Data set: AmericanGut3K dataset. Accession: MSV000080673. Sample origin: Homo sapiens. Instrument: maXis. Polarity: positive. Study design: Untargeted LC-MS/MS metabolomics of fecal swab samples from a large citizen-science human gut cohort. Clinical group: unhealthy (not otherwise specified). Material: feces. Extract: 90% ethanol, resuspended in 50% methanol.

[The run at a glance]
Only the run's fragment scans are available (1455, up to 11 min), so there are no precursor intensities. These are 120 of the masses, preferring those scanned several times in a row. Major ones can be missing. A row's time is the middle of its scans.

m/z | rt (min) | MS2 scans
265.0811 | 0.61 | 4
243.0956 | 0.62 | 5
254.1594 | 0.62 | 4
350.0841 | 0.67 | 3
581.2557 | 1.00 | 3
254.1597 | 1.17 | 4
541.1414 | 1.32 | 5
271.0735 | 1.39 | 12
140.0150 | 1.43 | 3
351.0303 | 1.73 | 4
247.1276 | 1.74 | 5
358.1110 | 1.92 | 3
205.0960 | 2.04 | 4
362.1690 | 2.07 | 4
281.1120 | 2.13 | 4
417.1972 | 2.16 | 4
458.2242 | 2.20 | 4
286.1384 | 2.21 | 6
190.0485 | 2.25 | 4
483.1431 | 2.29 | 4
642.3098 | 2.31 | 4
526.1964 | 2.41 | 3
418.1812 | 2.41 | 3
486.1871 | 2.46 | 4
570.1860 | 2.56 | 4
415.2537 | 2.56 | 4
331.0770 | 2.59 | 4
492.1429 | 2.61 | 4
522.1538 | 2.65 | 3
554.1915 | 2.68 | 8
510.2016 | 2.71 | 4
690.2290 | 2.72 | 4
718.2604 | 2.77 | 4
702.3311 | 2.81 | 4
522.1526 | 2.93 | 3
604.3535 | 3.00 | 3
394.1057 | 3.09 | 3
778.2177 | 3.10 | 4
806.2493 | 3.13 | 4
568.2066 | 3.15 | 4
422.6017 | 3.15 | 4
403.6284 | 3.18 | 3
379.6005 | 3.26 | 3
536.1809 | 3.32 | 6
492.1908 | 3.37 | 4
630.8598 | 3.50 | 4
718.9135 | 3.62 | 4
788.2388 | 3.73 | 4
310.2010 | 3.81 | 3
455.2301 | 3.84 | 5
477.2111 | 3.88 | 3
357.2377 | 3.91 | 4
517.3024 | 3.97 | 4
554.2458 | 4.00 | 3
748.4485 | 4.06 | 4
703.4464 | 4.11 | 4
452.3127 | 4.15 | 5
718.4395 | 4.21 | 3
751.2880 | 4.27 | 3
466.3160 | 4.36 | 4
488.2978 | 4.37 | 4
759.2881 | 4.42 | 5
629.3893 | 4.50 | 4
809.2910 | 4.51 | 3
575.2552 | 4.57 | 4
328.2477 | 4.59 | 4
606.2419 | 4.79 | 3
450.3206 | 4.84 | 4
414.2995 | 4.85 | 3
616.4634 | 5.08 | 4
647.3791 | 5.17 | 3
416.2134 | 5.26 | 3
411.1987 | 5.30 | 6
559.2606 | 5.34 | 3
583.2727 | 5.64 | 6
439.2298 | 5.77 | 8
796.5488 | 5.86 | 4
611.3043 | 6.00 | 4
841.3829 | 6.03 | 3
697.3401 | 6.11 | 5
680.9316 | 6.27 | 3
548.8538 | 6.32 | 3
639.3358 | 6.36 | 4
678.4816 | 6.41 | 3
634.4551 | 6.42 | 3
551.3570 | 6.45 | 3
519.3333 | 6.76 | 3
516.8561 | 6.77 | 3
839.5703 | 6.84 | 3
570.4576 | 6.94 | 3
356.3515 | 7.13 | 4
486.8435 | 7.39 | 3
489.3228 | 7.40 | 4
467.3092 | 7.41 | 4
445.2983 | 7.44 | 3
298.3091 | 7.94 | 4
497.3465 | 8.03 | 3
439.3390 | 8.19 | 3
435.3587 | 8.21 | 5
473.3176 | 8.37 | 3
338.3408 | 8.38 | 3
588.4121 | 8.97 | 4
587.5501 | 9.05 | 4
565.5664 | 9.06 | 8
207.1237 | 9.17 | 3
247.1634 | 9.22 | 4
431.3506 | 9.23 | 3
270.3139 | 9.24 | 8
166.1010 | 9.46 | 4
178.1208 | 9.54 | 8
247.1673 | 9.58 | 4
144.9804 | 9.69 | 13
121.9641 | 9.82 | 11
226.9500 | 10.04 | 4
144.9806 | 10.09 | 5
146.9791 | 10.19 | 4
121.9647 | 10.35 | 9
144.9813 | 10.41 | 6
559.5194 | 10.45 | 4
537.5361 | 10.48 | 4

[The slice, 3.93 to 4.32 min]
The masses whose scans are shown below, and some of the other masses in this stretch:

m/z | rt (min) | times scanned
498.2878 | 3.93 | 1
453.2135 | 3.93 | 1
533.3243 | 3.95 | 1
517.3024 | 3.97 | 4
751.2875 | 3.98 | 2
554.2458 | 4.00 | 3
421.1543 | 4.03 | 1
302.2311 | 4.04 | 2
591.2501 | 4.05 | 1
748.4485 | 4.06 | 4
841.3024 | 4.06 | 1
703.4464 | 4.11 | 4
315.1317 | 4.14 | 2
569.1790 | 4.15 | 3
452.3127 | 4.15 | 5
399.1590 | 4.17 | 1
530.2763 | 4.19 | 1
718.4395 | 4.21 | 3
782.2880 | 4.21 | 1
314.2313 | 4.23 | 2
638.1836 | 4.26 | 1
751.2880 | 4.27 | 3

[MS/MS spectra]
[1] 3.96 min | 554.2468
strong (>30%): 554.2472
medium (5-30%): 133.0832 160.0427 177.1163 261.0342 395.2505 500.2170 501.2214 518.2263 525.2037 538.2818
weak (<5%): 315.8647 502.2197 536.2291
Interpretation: Tentative composition C30H34F2N3O5+. This scan alone may not settle the call. Estimated probability 0.74.
Chance of each structure for C30H33F2N3O5 [M+H]+:
- Cc1ccc(NC(=O)c2ccnc(C(C)(F)F)c2)cc1-c1cc2c(c(C3CCOCC3)c1)NC(O)C(C)(CO)O2 (0.10)
- none of these (0.90)
Annotated peaks:
- 554.2472 = C30H34F2N3O5+ (precursor)
- 525.2037 = C28H29F2N3O5+•
- 518.2263 = C30H30F2N3O3+ (loss of 2 H2O)
- 395.2505 = C25H32FN2O+
- 160.0427 = C9H5FN2+•

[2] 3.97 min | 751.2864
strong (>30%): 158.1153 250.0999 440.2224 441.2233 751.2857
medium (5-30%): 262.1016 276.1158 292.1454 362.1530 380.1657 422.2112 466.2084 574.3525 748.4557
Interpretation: Likely formula C39H43FN2O12 ([M+H]+, ion C39H44FN2O12+). Estimated probability 0.75.
Chance of each structure for C39H43FN2O12 [M+H]+:
- CC(C)c1c(C(=O)Nc2ccc(OC3OC(C(=O)O)C(O)C(O)C3O)cc2)c(-c2ccccc2)c(-c2ccc(F)cc2)n1CCC(O)CC(O)CC(=O)O (in silico) (0.08)
- CC(C)c1c(C(=O)Nc2ccc(O)cc2)c(-c2ccccc2)c(-c2ccc(F)cc2)n1CCC(O)CC(O)CC(=O)OC1OC(C(=O)O)C(O)C(O)C1O (in silico) (0.03)
- none of these (0.89)
Annotated peaks:
- 751.2857 = C39H44FN2O12+ (precursor)
- 276.1158 = C16H17FO3+•
- 262.1016 = C18H13FN+

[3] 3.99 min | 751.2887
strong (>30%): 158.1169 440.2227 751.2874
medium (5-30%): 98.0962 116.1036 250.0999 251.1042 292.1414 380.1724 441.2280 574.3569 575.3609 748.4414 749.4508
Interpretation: Likely formula C39H43FN2O12 ([M+H]+, ion C39H44FN2O12+). Estimated probability 0.85. Class: Pyrroles. This scan alone may not settle the call.
Chance of each structure for C39H43FN2O12 [M+H]+:
- CC(C)c1c(C(=O)Nc2ccc(OC3OC(C(=O)O)C(O)C(O)C3O)cc2)c(-c2ccccc2)c(-c2ccc(F)cc2)n1CCC(O)CC(O)CC(=O)O (in silico) (0.05)
- CC(C)c1c(C(=O)Nc2ccccc2OC2OC(C(=O)O)C(O)C(O)C2O)c(-c2ccccc2)c(-c2ccc(F)cc2)n1CCC(O)CC(O)CC(=O)O (in silico) (0.05)
- none of these (0.90)
Annotated peaks:
- 751.2874 = C39H44FN2O12+ (precursor)
- 158.1169 = C8H16NO2+
- 98.0962 = C6H12N+

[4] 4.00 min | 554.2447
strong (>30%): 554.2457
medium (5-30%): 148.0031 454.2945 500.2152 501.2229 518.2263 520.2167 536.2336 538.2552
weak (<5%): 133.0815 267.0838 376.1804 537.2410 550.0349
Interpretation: Tentative composition C30H34F2N3O5+. This scan alone may not settle the call. Estimated probability 0.74.
Chance of each structure for C30H33F2N3O5 [M+H]+:
- Cc1ccc(NC(=O)c2ccnc(C(C)(F)F)c2)cc1-c1cc2c(c(C3CCOCC3)c1)NC(O)C(C)(CO)O2 (0.10)
- none of these (0.90)
Annotated peaks:
- 554.2457 = C30H34F2N3O5+ (precursor)
- 537.2410 = C30H33F2N3O4+•
- 536.2336 = C30H32F2N3O4+ (loss of H2O)
- 520.2167 = C30H30F2N2O4+•
- 518.2263 = C30H30F2N3O3+ (loss of 2 H2O)
- 500.2152 = C30H28F2N3O2+ (loss of 3 H2O)
- 133.0815 = C7H11F2+

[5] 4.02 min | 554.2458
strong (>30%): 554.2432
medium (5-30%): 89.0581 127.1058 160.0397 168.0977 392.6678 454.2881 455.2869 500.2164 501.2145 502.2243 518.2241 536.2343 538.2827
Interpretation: Tentative composition C30H34F2N3O5+. This scan alone may not settle the call. Estimated probability 0.75.
Chance of each structure for C30H33F2N3O5 [M+H]+:
- Cc1ccc(NC(=O)c2ccnc(C(C)(F)F)c2)cc1-c1cc2c(c(C3CCOCC3)c1)NC(O)C(C)(CO)O2 (0.10)
- none of these (0.90)
Annotated peaks:
- 554.2432 = C30H34F2N3O5+ (precursor)
- 536.2343 = C30H32F2N3O4+ (loss of H2O)
- 518.2241 = C30H30F2N3O3+ (loss of 2 H2O)
- 501.2145 = C30H30FN2O4+
- 500.2164 = C30H28F2N3O2+ (loss of 3 H2O)
- 168.0977 = C4H14N3O4+

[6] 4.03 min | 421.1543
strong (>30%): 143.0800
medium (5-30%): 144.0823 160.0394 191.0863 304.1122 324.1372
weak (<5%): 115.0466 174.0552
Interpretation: [M+H]+ of C22H21ClN6O; best candidate, uncertain: Losartan Carboxaldehyde, CCCCc1nc(Cl)c(C=O)n1Cc1ccc(-c2ccccc2-c2nn[nH]n2)cc1. This scan alone may not settle the call. Estimated probability 0.52.
Chance of each structure for C22H21ClN6O [M+H]+:
- Losartan Carboxaldehyde, CCCCc1nc(Cl)c(C=O)n1Cc1ccc(-c2ccccc2-c2nn[nH]n2)cc1 (0.52)
- none of these (0.48)
Annotated peaks:
- 191.0863 = C15H11+

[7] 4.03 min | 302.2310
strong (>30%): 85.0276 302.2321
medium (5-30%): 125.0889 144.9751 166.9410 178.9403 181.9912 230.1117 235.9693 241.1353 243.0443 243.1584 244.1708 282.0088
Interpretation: Composition C16H32NO4+; not identified further. This scan alone may not settle the call.

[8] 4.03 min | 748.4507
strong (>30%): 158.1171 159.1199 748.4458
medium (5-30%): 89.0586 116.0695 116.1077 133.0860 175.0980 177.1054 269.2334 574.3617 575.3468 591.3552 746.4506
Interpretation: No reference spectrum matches. No formula scored well. Small ions: 133.0860 C6H13O3+, 116.1077 C6H14NO+, 116.0695 C5H10NO2+, 89.0586 C4H9O2+.

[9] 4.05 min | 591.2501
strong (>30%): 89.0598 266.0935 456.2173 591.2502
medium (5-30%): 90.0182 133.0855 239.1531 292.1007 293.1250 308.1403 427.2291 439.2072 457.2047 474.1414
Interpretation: Tentative composition C33H36FN2O7+. Estimated probability 0.58.
Annotated peaks:
- 591.2502 = C33H36FN2O7+ (precursor)
- 474.1414 = C26H22N2O7+•
- 457.2047 = C32H26FN2+
- 439.2072 = C30H28FO2+
- 239.1531 = C16H19N2+
- 90.0182 = C2H4NO3+

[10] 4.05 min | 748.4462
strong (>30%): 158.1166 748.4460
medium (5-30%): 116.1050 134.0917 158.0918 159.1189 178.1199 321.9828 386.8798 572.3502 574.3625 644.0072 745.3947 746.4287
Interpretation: Tentative composition C37H66NO14+. Estimated probability 0.60. Class: Organooxygen compounds.
Chance of each structure for C37H65NO14 [M+H]+:
- erythromycin E, CCC1OC(=O)C2COC3(CC(C)(OC)C(O)C(C)O3)OC2C(C)C(OC2OC(C)CC(N(C)C)C2O)C(C)(O)CC(C)C(=O)C(C)C(O)C1(C)O (0.48)
- none of these (0.52)
Annotated peaks:
- 748.4460 = C37H66NO14+ (precursor)
- 158.1166 = C8H16NO2+

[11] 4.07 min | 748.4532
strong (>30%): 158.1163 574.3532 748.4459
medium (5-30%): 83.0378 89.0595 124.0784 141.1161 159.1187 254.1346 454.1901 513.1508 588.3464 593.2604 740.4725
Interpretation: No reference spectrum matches. No formula scored well. Small ions: 89.0595 C4H9O2+.

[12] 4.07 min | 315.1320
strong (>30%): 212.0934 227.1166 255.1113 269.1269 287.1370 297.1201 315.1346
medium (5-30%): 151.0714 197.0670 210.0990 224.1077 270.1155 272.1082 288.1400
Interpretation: Tentative composition C17H19N2O4+. This scan alone may not settle the call. Estimated probability 0.78.
Annotated peaks:
- 315.1346 = C17H19N2O4+ (precursor)
- 287.1370 = C16H19N2O3+ (loss of CO)
- 269.1269 = C16H17N2O2+ (loss of CH2O2)
- 255.1113 = C15H15N2O2+ (loss of C2H4O2)
- 227.1166 = C14H15N2O+ (loss of C3H4O3)
- 224.1077 = C15H14NO+ (loss of C2H5NO3)
- 212.0934 = C13H12N2O+•
- 210.0990 = C10H14N2O3+•
- 197.0670 = C9H11NO4+•
- 151.0714 = C4H11N2O4+

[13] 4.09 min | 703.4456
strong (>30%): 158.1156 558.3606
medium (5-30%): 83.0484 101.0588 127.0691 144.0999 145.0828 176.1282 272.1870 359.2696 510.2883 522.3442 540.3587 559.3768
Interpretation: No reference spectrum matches. No formula scored well.

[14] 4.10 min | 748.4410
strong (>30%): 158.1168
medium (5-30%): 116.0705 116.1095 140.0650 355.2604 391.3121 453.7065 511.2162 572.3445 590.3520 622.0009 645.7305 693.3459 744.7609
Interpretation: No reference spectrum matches. No formula scored well. Small ions: 116.0705 C5H10NO2+.

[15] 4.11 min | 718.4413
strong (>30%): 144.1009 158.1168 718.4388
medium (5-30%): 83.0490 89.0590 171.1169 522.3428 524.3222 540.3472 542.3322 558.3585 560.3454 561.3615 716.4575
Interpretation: Likely formula C36H63NO13 ([M+H]+, ion C36H64NO13+). Estimated probability 0.87. Class: Organooxygen compounds.
Annotated peaks:
- 718.4388 = C36H64NO13+ (precursor)
- 561.3615 = C29H53O10+
- 560.3454 = C28H50NO10+
- 542.3322 = C28H48NO9+
- 524.3222 = C28H46NO8+
- 522.3428 = C29H48NO7+
- 171.1169 = C13H15+
- 158.1168 = C8H16NO2+
- 144.1009 = C7H14NO2+
- 89.0590 = C4H9O2+
- 83.0490 = C5H7O+

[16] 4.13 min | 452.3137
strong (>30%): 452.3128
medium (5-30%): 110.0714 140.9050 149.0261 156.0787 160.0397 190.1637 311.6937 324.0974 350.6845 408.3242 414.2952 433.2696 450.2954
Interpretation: Tentative composition C27H43NNaO3+. This ion alone may not settle the call.

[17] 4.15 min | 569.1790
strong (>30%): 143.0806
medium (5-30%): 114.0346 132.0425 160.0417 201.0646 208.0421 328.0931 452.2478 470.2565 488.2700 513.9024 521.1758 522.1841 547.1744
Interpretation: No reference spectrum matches. No formula scored well. Small ions: 143.0806 C6H11N2O2+.

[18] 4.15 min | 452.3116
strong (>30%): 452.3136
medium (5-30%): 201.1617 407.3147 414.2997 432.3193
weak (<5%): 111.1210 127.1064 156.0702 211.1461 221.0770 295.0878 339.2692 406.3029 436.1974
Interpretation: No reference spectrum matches. No formula scored well.

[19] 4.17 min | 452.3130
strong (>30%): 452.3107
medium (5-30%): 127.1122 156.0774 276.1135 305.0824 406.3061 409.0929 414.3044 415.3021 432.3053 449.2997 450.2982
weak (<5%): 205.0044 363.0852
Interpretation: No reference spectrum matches. No formula scored well. Precursor loses HF to 432.3053, CH2O2 to 406.3061. Small ions: 127.1122 C8H15O+.

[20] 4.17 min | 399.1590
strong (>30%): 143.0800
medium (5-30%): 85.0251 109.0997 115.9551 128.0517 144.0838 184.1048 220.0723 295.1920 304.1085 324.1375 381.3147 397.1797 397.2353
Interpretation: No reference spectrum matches. No formula scored well.

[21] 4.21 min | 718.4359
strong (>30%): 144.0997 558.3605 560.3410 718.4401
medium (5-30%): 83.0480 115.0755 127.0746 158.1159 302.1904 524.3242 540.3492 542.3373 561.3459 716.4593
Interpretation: Likely formula C36H63NO13 ([M+H]+, ion C36H64NO13+).

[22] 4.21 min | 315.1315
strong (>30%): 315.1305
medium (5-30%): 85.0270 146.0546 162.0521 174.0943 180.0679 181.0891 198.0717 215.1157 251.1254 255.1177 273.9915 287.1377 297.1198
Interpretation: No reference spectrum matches. No formula scored well. Precursor loses H2O to 297.1198.

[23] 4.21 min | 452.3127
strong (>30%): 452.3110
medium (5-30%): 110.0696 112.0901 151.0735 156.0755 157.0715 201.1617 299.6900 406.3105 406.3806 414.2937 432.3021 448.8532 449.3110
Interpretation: Tentative composition C24H42N3O5+. This scan alone may not settle the call.

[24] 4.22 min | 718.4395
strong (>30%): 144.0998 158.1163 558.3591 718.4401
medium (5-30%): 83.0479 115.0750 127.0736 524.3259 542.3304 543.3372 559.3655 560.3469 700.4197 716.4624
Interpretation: Likely formula C36H63NO13 ([M+H]+, ion C36H64NO13+). Estimated probability 0.88. Class: Organooxygen compounds.
Annotated peaks:
- 718.4401 = C36H64NO13+ (precursor)
- 543.3372 = C25H51O12+
- 542.3304 = C28H48NO9+
- 158.1163 = C8H16NO2+
- 115.0750 = C6H11O2+

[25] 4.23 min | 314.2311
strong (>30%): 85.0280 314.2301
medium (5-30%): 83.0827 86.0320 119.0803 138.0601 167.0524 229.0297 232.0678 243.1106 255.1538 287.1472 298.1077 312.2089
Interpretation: Composition C17H32NO4+; not identified further. This scan alone may not settle the call.

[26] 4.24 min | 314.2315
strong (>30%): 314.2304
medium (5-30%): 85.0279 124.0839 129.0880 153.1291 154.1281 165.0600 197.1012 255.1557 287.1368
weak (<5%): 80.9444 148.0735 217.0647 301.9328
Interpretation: Tentative composition C17H32NO4+. This scan alone may not settle the call.

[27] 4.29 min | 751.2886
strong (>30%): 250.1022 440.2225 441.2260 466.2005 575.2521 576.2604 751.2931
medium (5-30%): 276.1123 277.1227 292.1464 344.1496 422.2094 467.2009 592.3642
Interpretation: Likely formula C39H43FN2O12 ([M+H]+, ion C39H44FN2O12+). Estimated probability 0.90. Class: Pyrroles.
Chance of each structure for C39H43FN2O12 [M+H]+:
- CC(C)c1c(C(=O)Nc2ccc(OC3OC(C(=O)O)C(O)C(O)C3O)cc2)c(-c2ccccc2)c(-c2ccc(F)cc2)n1CCC(O)CC(O)CC(=O)O (in silico) (0.06)
- CC(C)c1c(C(=O)Nc2ccccc2OC2OC(C(=O)O)C(O)C(O)C2O)c(-c2ccccc2)c(-c2ccc(F)cc2)n1CCC(O)CC(O)CC(=O)O (in silico) (0.06)
- none of these (0.88)
Annotated peaks:
- 751.2931 = C39H44FN2O12+ (precursor)
- 250.1022 = C17H13FN+

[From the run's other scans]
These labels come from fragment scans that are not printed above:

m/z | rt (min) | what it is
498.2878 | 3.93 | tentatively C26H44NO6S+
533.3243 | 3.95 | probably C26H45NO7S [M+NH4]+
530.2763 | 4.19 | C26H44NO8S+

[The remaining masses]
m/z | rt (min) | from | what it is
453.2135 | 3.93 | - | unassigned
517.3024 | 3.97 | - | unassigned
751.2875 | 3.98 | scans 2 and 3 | probably C39H43FN2O12 [M+H]+
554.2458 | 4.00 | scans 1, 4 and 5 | tentatively C30H34F2N3O5+
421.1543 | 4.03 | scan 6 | tentatively Losartan Carboxaldehyde, C22H21ClN6O [M+H]+
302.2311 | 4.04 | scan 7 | probably C16H32NO4+
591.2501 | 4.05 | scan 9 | tentatively C33H36FN2O7+
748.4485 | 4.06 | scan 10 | tentatively C37H66NO14+
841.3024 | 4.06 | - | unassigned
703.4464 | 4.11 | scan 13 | unassigned
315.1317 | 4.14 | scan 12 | tentatively C17H19N2O4+
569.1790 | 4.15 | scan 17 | unassigned
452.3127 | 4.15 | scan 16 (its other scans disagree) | tentatively C27H43NNaO3+
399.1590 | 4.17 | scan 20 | unassigned
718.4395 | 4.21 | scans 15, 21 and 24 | probably C36H63NO13 [M+H]+
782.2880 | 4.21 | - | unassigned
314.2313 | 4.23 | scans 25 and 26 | probably C17H32NO4+
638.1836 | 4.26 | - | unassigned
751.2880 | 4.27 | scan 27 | probably C39H43FN2O12 [M+H]+